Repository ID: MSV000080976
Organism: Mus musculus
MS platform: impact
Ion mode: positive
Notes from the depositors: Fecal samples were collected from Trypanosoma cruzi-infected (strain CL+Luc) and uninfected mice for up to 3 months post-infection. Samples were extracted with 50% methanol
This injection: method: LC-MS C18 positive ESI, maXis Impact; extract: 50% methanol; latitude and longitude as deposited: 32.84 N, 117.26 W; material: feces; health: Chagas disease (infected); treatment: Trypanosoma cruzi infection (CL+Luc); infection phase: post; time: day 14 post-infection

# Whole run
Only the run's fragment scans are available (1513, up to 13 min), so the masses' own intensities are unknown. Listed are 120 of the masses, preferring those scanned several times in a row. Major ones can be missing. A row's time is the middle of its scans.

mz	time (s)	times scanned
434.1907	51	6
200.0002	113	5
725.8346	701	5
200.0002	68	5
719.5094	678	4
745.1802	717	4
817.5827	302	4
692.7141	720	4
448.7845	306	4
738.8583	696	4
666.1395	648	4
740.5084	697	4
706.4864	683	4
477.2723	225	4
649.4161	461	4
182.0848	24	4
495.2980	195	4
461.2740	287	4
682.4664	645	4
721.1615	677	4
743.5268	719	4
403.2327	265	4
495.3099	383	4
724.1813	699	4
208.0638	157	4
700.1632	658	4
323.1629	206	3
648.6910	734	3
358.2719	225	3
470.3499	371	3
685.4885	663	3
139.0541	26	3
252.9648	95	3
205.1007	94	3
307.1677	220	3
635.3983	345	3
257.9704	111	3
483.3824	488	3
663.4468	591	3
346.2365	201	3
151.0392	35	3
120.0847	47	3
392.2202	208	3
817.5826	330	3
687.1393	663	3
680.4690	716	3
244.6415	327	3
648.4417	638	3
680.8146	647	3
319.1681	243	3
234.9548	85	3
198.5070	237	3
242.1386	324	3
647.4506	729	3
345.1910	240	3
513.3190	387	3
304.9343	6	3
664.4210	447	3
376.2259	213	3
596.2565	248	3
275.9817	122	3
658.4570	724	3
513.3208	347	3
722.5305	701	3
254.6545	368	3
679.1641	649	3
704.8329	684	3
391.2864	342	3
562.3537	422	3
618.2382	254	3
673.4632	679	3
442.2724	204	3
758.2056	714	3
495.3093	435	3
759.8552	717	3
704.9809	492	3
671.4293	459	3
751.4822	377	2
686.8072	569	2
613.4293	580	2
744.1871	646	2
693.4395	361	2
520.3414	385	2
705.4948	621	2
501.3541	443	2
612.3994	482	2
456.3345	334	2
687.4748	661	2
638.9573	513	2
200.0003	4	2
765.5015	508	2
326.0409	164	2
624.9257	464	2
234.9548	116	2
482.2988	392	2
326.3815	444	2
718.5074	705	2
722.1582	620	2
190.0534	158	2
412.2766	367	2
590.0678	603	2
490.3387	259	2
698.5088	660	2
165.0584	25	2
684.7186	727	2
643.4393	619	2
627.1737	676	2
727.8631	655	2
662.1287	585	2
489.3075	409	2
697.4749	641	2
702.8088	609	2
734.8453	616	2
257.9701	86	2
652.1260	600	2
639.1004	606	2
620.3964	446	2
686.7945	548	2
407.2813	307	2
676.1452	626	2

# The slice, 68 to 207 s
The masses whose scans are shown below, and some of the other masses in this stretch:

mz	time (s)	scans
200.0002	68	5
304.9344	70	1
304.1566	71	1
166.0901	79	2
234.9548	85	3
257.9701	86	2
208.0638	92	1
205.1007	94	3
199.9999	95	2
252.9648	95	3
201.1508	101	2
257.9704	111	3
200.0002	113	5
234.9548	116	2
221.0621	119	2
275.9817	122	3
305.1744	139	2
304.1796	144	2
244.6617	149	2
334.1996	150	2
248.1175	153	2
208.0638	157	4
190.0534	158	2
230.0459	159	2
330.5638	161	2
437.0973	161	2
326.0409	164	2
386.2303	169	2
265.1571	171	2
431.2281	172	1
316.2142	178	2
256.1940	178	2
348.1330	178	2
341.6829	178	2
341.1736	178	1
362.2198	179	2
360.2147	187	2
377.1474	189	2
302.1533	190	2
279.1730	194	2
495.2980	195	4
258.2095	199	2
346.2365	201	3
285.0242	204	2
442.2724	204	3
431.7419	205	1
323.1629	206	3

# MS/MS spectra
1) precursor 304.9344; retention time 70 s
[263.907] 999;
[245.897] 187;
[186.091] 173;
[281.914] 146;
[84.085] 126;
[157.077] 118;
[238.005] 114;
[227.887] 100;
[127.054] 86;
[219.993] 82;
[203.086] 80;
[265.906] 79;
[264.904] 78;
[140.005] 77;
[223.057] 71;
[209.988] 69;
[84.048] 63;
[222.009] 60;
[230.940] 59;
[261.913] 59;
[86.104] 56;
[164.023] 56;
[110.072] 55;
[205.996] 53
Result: Reads as inorganic or metal-containing ion.

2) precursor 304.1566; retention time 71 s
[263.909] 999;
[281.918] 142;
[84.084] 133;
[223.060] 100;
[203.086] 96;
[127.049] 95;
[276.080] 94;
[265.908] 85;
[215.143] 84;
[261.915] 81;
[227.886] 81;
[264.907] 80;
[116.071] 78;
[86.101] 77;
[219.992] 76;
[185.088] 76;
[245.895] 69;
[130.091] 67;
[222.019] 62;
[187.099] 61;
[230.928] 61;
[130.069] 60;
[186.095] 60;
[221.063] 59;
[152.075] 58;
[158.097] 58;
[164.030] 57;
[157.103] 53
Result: Not annotated.

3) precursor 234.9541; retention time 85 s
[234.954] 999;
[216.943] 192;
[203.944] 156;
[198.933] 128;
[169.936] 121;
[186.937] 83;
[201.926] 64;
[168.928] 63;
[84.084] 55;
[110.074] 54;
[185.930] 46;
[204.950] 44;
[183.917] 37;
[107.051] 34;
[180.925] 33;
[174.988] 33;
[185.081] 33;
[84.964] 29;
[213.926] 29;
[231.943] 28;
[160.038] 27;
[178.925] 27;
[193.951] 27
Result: Reads as inorganic or metal-containing ion.

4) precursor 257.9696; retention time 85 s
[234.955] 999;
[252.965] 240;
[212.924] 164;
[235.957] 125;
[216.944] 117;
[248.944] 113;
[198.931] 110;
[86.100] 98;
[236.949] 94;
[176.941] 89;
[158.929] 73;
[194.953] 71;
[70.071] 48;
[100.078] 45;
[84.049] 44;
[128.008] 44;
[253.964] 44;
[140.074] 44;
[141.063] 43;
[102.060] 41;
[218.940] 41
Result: Reads as inorganic or metal-containing ion.

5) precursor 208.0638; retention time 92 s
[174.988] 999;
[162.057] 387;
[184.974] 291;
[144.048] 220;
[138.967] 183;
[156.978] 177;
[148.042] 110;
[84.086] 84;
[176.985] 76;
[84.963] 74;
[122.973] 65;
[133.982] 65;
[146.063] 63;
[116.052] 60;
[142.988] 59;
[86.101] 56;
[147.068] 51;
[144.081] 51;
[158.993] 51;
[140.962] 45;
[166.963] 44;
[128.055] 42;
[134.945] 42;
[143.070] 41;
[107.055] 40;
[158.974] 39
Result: Probably not a sample metabolite as such: calcium adduct ion, CaC7H15NO2Na+.

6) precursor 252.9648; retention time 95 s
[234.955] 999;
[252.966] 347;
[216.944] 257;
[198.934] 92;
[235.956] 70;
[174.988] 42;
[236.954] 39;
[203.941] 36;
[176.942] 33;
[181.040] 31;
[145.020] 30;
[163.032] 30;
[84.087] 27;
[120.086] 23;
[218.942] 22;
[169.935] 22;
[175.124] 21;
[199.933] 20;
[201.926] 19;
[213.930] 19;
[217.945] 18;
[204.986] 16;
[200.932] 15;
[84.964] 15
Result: Reads as inorganic or metal-containing ion.

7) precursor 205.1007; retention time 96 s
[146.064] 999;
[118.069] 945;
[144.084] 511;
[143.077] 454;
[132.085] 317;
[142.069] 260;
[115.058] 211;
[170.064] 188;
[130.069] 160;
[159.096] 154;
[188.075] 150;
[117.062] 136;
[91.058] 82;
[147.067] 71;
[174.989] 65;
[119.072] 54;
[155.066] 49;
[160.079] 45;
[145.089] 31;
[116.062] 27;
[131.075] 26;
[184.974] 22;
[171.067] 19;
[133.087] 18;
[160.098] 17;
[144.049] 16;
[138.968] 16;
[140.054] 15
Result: Ion C11H13N2O2+, likely [M+H]+ of C11H12N2O2; structure open. Much of the strong signal is not assigned to this ion.

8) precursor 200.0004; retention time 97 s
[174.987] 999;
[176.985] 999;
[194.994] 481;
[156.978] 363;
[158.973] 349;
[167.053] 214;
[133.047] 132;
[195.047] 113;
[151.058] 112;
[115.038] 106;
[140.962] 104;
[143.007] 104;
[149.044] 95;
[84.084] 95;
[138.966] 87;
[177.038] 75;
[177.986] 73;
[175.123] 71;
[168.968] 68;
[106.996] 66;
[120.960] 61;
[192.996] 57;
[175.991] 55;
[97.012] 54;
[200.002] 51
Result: Reads as inorganic or metal-containing ion.

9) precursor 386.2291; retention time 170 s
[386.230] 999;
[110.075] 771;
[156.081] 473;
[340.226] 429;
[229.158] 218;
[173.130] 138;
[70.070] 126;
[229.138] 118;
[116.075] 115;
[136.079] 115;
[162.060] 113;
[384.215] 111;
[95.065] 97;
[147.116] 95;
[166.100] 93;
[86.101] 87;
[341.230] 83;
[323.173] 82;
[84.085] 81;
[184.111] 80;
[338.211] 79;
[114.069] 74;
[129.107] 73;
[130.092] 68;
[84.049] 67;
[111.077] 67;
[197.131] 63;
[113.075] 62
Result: Ion formula probably C18H32N3O6+. This scan alone may not settle the call.

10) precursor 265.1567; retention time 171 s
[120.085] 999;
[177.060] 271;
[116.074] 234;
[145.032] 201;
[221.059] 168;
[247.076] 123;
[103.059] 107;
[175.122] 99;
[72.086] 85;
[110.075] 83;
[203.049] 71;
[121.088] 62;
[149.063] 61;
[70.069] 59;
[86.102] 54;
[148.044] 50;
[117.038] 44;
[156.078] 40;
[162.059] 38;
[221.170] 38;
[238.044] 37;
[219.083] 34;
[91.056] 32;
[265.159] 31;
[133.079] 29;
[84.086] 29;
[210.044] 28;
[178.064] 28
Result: Ion C14H21N2O3+, likely [M+H]+ of C14H20N2O3; structure open. Much of the strong signal is not assigned to this ion.

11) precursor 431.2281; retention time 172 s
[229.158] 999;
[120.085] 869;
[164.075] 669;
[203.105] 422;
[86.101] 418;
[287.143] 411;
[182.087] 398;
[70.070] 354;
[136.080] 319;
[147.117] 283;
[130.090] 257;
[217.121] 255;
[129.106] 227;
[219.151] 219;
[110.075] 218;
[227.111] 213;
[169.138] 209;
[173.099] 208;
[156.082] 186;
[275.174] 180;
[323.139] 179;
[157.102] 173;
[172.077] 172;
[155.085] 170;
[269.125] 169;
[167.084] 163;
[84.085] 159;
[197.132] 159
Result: No annotation.

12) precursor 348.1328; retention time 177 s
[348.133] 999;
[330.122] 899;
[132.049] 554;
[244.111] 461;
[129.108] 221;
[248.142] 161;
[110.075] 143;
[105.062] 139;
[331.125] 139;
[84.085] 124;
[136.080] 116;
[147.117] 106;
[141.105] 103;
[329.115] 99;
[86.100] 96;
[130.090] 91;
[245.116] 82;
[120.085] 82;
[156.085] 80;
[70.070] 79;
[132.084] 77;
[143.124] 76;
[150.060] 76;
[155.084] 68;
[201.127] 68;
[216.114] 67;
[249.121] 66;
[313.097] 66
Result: Losses from the precursor: H2O to 330.122.

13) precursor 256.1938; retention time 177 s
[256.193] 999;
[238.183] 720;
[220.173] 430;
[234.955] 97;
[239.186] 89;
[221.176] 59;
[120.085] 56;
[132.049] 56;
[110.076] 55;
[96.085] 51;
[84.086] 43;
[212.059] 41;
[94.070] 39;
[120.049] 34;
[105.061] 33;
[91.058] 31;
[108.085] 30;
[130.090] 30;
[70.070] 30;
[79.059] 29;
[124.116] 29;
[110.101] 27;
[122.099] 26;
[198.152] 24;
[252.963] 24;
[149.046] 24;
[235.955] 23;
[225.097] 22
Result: Ion C14H26NO3+, likely [M+H]+ of C14H25NO3; structure open. This scan alone may not settle the call.
Peaks: 220.173 C14H22NO+ (loss of 2 H2O); 238.183 C14H24NO2+ (loss of H2O); 256.193 C14H26NO3+ precursor

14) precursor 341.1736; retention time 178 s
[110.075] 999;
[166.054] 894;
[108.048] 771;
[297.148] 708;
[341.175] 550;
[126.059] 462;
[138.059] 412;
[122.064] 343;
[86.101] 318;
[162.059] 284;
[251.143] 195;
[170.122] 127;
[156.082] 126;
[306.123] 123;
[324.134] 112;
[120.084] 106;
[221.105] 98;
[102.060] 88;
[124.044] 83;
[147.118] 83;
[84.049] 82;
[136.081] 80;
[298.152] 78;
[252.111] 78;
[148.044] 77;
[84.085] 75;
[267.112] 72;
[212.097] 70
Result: Reads as metal adduct ion.

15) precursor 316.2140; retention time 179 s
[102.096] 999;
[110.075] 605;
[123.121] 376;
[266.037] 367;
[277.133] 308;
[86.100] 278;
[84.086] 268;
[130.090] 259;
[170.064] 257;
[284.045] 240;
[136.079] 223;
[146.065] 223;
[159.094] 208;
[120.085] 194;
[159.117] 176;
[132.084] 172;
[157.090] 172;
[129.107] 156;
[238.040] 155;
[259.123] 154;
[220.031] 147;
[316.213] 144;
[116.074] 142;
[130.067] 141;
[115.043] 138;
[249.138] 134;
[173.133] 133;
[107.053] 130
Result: The ion is C16H30NO5+. This scan alone may not settle the call. Much of the strong signal is not assigned to this ion.

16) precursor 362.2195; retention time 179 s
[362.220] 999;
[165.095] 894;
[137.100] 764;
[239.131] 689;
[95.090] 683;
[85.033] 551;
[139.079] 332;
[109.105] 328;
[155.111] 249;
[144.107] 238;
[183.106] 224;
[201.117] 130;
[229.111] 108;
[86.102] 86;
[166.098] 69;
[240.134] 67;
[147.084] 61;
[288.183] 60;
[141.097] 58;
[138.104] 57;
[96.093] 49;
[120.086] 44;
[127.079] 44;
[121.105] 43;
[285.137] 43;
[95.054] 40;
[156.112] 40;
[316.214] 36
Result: Ion formula probably C17H32NO7+. Much of the strong signal is not assigned to this ion.

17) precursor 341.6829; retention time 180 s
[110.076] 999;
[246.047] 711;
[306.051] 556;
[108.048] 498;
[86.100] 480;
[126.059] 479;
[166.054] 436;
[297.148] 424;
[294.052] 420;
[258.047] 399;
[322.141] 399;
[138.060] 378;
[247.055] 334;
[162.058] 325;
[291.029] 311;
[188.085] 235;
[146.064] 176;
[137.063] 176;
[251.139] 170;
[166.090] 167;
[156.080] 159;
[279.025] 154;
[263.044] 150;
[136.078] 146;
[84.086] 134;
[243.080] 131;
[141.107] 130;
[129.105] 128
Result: Not annotated.

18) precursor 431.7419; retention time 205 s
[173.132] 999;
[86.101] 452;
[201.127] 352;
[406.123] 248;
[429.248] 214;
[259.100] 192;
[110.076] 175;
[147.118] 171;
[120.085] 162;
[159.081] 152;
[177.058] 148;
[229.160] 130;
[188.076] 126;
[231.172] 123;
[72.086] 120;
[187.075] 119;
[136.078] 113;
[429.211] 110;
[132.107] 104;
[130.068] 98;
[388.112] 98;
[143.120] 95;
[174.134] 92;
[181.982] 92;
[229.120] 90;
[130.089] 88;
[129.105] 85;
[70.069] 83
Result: No confident match or formula.

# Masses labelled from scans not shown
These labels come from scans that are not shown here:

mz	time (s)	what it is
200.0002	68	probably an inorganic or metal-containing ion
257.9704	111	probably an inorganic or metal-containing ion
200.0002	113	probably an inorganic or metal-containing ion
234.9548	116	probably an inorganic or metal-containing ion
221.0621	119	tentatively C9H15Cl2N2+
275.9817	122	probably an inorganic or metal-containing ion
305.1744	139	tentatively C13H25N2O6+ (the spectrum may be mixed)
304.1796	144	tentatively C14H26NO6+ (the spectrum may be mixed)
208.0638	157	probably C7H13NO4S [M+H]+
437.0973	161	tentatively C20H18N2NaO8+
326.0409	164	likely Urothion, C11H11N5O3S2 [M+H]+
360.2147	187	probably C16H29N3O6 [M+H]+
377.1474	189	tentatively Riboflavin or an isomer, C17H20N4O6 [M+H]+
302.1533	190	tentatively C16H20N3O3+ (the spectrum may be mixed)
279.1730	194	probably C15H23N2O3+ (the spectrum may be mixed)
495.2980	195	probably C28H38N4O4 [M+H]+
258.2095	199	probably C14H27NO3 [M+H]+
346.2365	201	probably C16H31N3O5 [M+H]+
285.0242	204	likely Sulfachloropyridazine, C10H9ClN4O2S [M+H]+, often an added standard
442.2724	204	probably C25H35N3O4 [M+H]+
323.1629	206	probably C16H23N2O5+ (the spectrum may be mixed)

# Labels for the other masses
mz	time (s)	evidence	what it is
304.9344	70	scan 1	probably an inorganic or metal-containing ion
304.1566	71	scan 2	not assigned
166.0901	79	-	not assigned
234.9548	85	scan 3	probably an inorganic or metal-containing ion
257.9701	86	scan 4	probably an inorganic or metal-containing ion
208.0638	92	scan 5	probably a calcium adduct ion
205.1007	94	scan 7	probably C11H12N2O2 [M+H]+ (the spectrum may be mixed)
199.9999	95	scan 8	probably an inorganic or metal-containing ion
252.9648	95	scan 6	probably an inorganic or metal-containing ion
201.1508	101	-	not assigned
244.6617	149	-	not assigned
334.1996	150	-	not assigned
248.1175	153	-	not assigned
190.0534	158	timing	probably [M+H-H2O]+ of the molecule that gives 208.0638 (C7H13NO4S)
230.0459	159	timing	probably [M+Na]+ of the molecule that gives 208.0638 (C7H13NO4S)
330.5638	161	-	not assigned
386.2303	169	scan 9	tentatively C18H32N3O6+
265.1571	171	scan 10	probably C14H20N2O3 [M+H]+ (the spectrum may be mixed)
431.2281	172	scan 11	not assigned
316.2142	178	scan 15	probably C16H30NO5+ (the spectrum may be mixed)
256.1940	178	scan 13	probably C14H25NO3 [M+H]+
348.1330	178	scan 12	not assigned
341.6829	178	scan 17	not assigned
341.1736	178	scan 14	probably a metal adduct ion
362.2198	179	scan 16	tentatively C17H32NO7+ (the spectrum may be mixed)
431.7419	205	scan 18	not assigned

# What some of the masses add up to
- At 157 s, 3 masses probably come from one molecule, C7H13NO4S: 208.0638 [M+H]+, 230.0459 [M+Na]+ and 190.0534 [M+H-H2O]+.